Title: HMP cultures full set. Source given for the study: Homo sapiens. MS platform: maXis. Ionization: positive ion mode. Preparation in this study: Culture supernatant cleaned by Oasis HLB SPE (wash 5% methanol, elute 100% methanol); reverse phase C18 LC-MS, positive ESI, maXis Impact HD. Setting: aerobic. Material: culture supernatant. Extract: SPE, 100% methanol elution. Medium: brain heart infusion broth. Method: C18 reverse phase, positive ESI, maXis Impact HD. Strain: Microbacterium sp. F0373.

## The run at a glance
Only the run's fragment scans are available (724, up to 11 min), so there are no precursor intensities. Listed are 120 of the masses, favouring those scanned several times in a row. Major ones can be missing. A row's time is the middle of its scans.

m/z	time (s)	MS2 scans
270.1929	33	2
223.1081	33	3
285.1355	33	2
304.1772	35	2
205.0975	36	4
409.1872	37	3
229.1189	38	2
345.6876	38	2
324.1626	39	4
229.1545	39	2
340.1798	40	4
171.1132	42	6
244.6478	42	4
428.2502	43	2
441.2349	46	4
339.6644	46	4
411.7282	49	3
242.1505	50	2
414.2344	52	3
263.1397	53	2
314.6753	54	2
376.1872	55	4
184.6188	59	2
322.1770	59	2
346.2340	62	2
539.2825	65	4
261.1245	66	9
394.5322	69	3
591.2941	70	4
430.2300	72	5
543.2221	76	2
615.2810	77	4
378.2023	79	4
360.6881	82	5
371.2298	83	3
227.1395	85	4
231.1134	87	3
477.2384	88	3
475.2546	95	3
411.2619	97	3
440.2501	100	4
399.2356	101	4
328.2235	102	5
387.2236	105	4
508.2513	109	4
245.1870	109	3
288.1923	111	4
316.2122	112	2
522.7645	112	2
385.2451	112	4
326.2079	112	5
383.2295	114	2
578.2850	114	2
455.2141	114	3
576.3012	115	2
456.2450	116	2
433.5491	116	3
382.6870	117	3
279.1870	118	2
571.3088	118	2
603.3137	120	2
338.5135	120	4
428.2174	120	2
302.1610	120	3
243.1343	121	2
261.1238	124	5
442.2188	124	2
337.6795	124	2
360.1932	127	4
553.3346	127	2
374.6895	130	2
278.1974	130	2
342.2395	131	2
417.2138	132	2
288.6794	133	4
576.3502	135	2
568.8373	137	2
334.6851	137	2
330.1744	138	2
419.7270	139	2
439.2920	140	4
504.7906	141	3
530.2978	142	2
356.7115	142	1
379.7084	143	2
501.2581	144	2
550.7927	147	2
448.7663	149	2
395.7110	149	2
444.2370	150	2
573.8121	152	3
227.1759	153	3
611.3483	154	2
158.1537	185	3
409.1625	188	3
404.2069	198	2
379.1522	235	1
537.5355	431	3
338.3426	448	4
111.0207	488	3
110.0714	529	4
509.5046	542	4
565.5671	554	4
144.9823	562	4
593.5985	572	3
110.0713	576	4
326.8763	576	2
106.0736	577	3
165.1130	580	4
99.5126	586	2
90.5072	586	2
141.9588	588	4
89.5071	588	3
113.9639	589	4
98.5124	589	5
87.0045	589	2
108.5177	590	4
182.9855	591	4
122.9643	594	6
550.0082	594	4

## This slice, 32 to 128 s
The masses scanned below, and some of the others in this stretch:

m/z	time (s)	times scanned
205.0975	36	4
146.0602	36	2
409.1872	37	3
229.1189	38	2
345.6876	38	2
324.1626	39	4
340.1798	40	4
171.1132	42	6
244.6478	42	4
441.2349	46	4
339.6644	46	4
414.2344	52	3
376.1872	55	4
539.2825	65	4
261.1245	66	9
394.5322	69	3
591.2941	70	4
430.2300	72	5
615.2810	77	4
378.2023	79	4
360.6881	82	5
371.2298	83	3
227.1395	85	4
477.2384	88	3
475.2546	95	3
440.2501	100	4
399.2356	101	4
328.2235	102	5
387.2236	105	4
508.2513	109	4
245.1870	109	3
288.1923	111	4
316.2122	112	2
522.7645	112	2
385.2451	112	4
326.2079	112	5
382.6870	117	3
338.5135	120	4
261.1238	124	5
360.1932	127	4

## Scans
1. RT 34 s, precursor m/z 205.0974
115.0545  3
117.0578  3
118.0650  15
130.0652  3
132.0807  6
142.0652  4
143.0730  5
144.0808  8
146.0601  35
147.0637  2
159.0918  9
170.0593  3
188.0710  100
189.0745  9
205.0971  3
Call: [M+H]+ of Tryptophan (C11H12N2O2); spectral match. NC(Cc1c[nH]c2ccccc12)C(=O)O Ambiguous: O=C(O)CNCc1c[nH]c2ccccc12 fits too. (Organoheterocyclic compounds > Indoles and derivatives).
Peak assignments: 205.0971 = C11H13N2O2+ (precursor); 188.0710 = C11H10NO2+; 170.0593 = C11H8NO+; 159.0918 = C10H11N2+; 146.0601 = C9H8NO+; 144.0808 = C10H10N+; 142.0652 = C10H8N+; 132.0807 = C9H10N+; 130.0652 = C9H8N+; 118.0650 = C8H8N+; 115.0545 = C9H7+

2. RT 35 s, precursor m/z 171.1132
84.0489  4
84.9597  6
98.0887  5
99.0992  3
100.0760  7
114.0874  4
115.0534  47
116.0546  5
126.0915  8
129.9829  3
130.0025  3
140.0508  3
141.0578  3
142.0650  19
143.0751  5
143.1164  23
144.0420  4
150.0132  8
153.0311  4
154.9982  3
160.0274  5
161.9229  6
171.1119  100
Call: Ion formula probably C8H15N2O2+. This scan alone may not settle the call.

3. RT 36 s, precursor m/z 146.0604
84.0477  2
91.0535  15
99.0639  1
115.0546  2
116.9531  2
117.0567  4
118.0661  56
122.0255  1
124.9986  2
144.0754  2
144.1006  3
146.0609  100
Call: Ion formula C9H8NO+; adduct and structure open. This scan alone may not settle the call.

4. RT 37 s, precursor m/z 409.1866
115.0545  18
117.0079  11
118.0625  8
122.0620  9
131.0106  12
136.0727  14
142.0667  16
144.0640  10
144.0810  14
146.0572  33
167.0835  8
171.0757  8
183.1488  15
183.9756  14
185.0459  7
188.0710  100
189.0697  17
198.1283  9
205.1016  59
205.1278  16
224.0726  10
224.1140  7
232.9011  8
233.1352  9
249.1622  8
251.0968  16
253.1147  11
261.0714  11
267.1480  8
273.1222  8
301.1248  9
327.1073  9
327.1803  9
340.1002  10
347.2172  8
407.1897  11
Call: Elutes with scan 1, and the two masses fit one molecule, C11H12N2O2, as [M+H]+ there and [2M+H]+ here. The ion is then C22H25N4O4+.
Peak assignments: 327.1803 = C18H23N4O2+; 327.1073 = C16H15N4O4+; 273.1222 = C15H17N2O3+; 267.1480 = C17H19N2O+; 249.1622 = C19H21+; 205.1278 = C7H17N4O3+; 205.1016 = C16H13+; 198.1283 = C14H16N+; 189.0697 = C15H9+; 188.0710 = C11H10NO2+; 185.0459 = C9H5N4O+; 183.1488 = C10H19N2O+; 171.0757 = C7H11N2O3+; 144.0810 = C10H10N+; 115.0545 = C9H7+

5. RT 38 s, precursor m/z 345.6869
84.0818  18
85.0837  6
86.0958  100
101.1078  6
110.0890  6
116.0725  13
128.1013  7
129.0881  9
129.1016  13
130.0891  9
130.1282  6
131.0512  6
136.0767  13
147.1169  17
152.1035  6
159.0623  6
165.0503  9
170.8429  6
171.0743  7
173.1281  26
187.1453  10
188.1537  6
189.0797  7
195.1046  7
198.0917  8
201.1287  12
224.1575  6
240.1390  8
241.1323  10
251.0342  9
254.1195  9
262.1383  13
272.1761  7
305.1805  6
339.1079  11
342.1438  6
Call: Low-mass fragments fit 101.1078 C5H13N2+, 86.0958 C5H12N+. Formula: undetermined. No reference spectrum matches.

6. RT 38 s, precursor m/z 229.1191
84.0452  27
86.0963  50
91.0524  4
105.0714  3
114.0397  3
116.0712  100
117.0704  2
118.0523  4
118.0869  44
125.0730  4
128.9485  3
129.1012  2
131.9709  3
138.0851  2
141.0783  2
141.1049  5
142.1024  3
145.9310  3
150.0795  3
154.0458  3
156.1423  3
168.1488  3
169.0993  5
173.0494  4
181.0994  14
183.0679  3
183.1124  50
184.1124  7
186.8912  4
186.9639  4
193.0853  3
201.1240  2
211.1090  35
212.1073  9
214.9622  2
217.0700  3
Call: Ion C10H17N2O4+, likely [M+H]+ of C10H16N2O4; structure open. This scan alone may not settle the call.
Ranked candidates for C10H16N2O4 [M+H]+: 3-(3,6-dioxo-5-propan-2-ylpiperazin-2-yl)propanoic acid, CC(C)C1NC(=O)C(CCC(=O)O)NC1=O (6%); Pyroglutamylvaline, CC(C)C(NC(=O)C1CCC(=O)N1)C(=O)O (4%); not listed (90%)
Peak assignments: 183.1124 = C9H15N2O2+; 118.0869 = C5H12NO2+; 116.0712 = C5H10NO2+; 86.0963 = C5H12N+; 84.0452 = C4H6NO+

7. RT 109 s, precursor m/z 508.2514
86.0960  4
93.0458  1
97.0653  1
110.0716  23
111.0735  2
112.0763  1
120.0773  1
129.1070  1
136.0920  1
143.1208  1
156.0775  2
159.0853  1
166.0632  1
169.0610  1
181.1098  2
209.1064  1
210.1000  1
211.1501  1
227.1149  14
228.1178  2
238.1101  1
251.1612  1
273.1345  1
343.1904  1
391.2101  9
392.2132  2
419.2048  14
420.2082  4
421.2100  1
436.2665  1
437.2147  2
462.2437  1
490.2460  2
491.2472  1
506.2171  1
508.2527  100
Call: Ion C22H34N7O7+, likely [M+H]+ of C22H33N7O7; structure open. Likely class: Polypeptides.
Ranked candidates for C22H33N7O7 [M+H]+: CC(C)CC(NC(=O)CNC(=O)C1CCC(=O)N1)C(=O)NC(Cc1cnc[nH]1)C(=O)NC(C)C(=O)O (in silico) (12%); CCC(C)C(NC(=O)CNC(=O)C1CCC(=O)N1)C(=O)NC(Cc1cnc[nH]1)C(=O)NC(C)C(=O)O (in silico) (7%); not listed (81%)
Peak assignments: 508.2527 = C22H34N7O7+ (precursor); 437.2147 = C19H29N6O6+; 209.1064 = C14H13N2+; 169.0610 = C7H9N2O3+; 110.0716 = C5H8N3+; 86.0960 = C5H12N+

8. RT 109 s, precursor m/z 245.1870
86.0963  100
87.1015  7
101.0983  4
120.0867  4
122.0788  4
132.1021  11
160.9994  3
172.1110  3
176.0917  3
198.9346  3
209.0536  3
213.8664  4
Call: Tentatively Leucylleucine, CC(C)CC(N)C(=O)NC(CC(C)C)C(=O)O or a related isomer (C12H24N2O3, [M+H]+). Likely class: Carboxylic acids and derivatives. This scan alone may not settle the call.
Ranked candidates for C12H24N2O3 [M+H]+: Leucylleucine, CC(C)CC(N)C(=O)NC(CC(C)C)C(=O)O (35%); H-Leu-Ile-OH, CCC(C)C(NC(=O)C(N)CC(C)C)C(=O)O (4%); not listed (61%)
Peak assignments: 132.1021 = C6H14NO2+; 86.0963 = C5H12N+

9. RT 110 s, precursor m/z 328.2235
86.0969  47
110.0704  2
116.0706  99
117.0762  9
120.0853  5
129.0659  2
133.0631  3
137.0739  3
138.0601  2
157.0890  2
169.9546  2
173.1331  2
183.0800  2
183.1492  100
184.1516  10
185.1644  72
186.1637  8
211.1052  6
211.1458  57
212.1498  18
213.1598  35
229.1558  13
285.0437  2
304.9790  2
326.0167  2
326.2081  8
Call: Ion C16H30N3O4+, likely [M+H]+ of C16H29N3O4; structure open. Likely class: Carboxylic acids and derivatives.
Ranked candidates for C16H29N3O4 [M+H]+: Val-Leu-Pro, CC(C)CC(NC(=O)C(N)C(C)C)C(=O)N1CCCC1C(=O)O (29%); Val-Ile-Pro, CCC(C)C(NC(=O)C(N)C(C)C)C(=O)N1CCCC1C(=O)O (15%); Ile-Val-Pro, CCC(C)C(N)C(=O)NC(C(=O)N1CCCC1C(=O)O)C(C)C (3%); Leu-Val-Pro, CC(C)CC(N)C(=O)NC(C(=O)N1CCCC1C(=O)O)C(C)C (3%); not listed (50%)
Peak assignments: 229.1558 = C14H19N3+•; 213.1598 = C11H21N2O2+; 185.1644 = C10H21N2O+; 183.1492 = C10H19N2O+; 116.0706 = C5H10NO2+; 86.0969 = C5H12N+

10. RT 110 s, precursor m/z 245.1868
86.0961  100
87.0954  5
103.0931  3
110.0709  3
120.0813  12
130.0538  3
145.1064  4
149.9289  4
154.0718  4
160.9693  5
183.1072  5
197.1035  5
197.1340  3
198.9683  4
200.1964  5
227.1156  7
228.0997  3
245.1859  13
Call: Ion C12H25N2O3+, likely [M+H]+ of C12H24N2O3; structure open. Likely class: Carboxylic acids and derivatives. This scan alone may not settle the call.
Ranked candidates for C12H24N2O3 [M+H]+: Leucylleucine, CC(C)CC(N)C(=O)NC(CC(C)C)C(=O)O (9%); H-Leu-Ile-OH, CCC(C)C(NC(=O)C(N)CC(C)C)C(=O)O (7%); not listed (84%)
Peak assignments: 245.1859 = C12H25N2O3+ (precursor); 120.0813 = C8H10N+; 86.0961 = C5H12N+

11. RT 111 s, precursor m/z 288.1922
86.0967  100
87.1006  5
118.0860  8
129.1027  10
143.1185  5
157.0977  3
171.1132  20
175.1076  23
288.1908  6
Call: Tentatively Ile-Gly-Val, CCC(C)C(N)C(=O)NCC(=O)NC(C(=O)O)C(C)C or a related isomer (C13H25N3O4, [M+H]+). Likely class: Polypeptides.
Peak assignments: 288.1908 = C13H26N3O4+ (precursor); 175.1076 = C7H15N2O3+; 171.1132 = C8H15N2O2+; 143.1185 = C7H15N2O+; 129.1027 = C6H13N2O+; 118.0860 = C5H12NO2+; 86.0967 = C5H12N+

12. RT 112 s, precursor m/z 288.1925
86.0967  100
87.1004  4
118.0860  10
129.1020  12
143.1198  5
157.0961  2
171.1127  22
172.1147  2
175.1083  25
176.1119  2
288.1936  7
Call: Tentatively Ile-Gly-Val, CCC(C)C(N)C(=O)NCC(=O)NC(C(=O)O)C(C)C or a related isomer (C13H25N3O4, [M+H]+). Likely class: Polypeptides.
Peak assignments: 288.1936 = C13H26N3O4+ (precursor); 175.1083 = C7H15N2O3+; 171.1127 = C8H15N2O2+; 129.1020 = C6H13N2O+; 118.0860 = C5H12NO2+; 86.0967 = C5H12N+

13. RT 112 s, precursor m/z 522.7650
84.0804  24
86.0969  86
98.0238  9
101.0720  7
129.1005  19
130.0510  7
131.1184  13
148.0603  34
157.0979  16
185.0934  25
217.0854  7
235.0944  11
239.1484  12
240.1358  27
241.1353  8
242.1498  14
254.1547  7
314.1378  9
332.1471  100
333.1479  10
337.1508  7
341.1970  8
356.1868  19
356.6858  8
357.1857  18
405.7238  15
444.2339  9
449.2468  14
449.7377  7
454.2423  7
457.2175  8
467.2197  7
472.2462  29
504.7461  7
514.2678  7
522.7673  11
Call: Low-mass fragments fit 131.1184 C6H15N2O+, 98.0238 C4H4NO2+, 86.0969 C5H12N+, 84.0804 C5H10N+. Formula: undetermined. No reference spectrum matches.

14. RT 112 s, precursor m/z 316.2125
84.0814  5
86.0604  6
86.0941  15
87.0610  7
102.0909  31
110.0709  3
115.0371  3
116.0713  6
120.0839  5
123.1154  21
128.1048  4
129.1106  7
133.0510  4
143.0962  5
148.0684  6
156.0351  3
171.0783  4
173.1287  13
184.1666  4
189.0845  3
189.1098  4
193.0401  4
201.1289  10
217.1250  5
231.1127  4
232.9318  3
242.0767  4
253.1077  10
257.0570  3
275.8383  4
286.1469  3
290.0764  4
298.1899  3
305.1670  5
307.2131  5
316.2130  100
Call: Ion formula C16H30NO5+; adduct and structure open. This scan alone may not settle the call.

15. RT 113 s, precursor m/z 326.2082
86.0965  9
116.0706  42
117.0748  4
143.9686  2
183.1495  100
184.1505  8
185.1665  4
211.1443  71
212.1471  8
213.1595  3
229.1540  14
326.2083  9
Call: Ion C16H28N3O4+, likely [M+H]+ of C16H27N3O4; structure open.
Ranked candidates for C16H27N3O4 [M+H]+: Pro-Ile-Pro, CCC(C)C(NC(=O)C1CCCN1)C(=O)N1CCCC1C(=O)O (47%); Pro-Leu-Pro, CC(C)CC(NC(=O)C1CCCN1)C(=O)N1CCCC1C(=O)O (14%); not listed (39%)
Peak assignments: 326.2083 = C16H28N3O4+ (precursor); 229.1540 = C11H21N2O3+; 211.1443 = C11H19N2O2+; 183.1495 = C10H19N2O+; 116.0706 = C5H10NO2+; 86.0965 = C5H12N+

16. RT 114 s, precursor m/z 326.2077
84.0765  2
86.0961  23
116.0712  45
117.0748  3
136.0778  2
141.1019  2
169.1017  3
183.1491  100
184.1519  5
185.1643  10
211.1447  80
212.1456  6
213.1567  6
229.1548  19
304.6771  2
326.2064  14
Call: Ion C16H28N3O4+, likely [M+H]+ of C16H27N3O4; structure open.
Ranked candidates for C16H27N3O4 [M+H]+: Pro-Ile-Pro, CCC(C)C(NC(=O)C1CCCN1)C(=O)N1CCCC1C(=O)O (47%); Pro-Leu-Pro, CC(C)CC(NC(=O)C1CCCN1)C(=O)N1CCCC1C(=O)O (14%); not listed (39%)
Peak assignments: 326.2064 = C16H28N3O4+ (precursor); 229.1548 = C11H21N2O3+; 211.1447 = C11H19N2O2+; 185.1643 = C10H21N2O+; 183.1491 = C10H19N2O+; 116.0712 = C5H10NO2+; 86.0961 = C5H12N+

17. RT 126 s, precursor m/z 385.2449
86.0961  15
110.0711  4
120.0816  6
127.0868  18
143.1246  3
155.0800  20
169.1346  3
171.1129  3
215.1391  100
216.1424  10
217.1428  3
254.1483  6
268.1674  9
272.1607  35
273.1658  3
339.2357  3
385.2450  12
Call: Ion formula C18H33N4O5+; adduct and structure open. Likely class: Polypeptides. Possibly formed in the source.
Peak assignments: 385.2450 = C18H33N4O5+ (precursor); 272.1607 = C12H22N3O4+; 254.1483 = C12H20N3O3+; 215.1391 = C10H19N2O3+; 155.0800 = C7H11N2O2+; 127.0868 = C6H11N2O+; 120.0816 = C8H10N+; 86.0961 = C5H12N+

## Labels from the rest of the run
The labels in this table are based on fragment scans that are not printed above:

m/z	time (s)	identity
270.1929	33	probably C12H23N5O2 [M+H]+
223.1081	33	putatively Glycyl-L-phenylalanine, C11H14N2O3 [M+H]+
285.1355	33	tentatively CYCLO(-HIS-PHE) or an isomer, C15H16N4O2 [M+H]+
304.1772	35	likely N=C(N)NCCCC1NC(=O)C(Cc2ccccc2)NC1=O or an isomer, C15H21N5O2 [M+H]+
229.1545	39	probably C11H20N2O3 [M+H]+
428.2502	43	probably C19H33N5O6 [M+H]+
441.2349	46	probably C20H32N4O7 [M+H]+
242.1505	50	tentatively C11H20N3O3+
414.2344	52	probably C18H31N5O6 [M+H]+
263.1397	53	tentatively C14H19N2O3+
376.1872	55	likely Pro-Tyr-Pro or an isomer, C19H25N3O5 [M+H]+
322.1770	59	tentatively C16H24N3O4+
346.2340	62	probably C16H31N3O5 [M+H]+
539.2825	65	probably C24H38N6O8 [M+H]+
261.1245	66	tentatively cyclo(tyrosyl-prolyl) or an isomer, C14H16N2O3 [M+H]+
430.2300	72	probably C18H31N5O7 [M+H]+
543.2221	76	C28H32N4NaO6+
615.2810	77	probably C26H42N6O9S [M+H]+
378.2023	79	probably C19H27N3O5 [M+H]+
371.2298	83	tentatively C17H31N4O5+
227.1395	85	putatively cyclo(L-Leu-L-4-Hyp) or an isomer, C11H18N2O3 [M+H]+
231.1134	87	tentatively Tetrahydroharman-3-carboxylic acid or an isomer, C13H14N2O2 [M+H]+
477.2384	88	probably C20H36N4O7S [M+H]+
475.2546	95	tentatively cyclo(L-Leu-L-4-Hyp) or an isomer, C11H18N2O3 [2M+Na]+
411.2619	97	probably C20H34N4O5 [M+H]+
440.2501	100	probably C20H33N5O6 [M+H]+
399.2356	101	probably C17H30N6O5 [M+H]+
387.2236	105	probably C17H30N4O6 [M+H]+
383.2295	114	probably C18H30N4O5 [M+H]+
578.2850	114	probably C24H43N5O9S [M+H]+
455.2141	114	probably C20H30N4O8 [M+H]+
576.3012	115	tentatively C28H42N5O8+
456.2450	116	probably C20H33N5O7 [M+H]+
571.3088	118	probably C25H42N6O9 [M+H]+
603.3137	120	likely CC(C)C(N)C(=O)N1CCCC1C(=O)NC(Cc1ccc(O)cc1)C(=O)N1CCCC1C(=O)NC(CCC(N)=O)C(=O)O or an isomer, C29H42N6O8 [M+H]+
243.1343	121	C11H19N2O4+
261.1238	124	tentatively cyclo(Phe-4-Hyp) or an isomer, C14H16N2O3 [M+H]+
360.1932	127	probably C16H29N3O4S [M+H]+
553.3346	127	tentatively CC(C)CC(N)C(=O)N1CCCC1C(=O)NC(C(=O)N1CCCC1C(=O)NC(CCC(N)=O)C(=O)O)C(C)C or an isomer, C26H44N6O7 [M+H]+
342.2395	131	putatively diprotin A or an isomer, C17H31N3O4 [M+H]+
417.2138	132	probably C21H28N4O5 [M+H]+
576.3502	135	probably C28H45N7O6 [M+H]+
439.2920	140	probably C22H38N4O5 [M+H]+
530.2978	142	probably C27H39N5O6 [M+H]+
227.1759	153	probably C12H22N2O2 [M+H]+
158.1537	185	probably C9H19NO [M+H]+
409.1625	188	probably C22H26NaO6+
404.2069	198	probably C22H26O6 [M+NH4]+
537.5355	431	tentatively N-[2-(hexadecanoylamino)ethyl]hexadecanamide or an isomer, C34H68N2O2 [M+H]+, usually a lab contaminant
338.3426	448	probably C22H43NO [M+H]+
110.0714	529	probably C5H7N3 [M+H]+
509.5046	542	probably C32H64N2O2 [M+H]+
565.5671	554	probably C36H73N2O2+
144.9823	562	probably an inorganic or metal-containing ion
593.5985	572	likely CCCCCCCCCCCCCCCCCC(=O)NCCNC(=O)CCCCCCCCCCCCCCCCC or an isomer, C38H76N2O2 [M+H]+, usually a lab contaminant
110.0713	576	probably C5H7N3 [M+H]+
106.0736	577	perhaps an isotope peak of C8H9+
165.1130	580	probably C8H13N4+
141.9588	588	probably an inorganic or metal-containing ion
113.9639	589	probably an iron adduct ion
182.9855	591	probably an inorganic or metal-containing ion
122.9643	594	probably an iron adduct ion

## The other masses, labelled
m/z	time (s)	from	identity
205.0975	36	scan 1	putatively Tryptophan or an isomer, C11H12N2O2 [M+H]+
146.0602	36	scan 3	probably C9H8NO+
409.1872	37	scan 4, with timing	probably [2M+H]+ of the molecule that gives 205.0975 (putatively Tryptophan or an isomer)
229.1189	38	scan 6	probably C10H16N2O4 [M+H]+
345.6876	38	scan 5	unknown
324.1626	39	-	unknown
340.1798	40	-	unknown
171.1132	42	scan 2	tentatively C8H15N2O2+
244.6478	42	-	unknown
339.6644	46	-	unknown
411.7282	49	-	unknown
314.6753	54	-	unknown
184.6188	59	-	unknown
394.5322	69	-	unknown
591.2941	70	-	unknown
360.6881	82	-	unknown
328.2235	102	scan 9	probably C16H29N3O4 [M+H]+
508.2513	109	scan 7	probably C22H33N7O7 [M+H]+
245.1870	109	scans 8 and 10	tentatively Leucylleucine or an isomer, C12H24N2O3 [M+H]+
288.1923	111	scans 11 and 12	tentatively Ile-Gly-Val or an isomer, C13H25N3O4 [M+H]+
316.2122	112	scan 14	probably C16H30NO5+
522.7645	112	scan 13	unknown
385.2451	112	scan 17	C18H33N4O5+
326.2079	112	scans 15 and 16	probably C16H27N3O4 [M+H]+
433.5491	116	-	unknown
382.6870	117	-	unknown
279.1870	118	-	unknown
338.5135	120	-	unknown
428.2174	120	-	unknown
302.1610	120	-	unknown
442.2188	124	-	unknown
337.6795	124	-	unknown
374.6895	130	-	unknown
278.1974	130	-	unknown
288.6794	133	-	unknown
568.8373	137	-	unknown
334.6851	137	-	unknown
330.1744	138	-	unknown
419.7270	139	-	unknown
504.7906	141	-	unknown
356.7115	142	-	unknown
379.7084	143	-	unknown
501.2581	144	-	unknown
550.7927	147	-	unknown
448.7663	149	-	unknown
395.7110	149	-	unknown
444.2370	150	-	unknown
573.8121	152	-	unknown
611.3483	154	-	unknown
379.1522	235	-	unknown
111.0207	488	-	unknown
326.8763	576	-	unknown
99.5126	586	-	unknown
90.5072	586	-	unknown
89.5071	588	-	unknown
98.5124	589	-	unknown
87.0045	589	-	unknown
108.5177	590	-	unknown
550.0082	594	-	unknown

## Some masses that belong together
- At 36 s, 2 masses probably come from one molecule, putatively Tryptophan or an isomer (C11H12N2O2): 205.0975 [M+H]+ and 409.1872 [2M+H]+.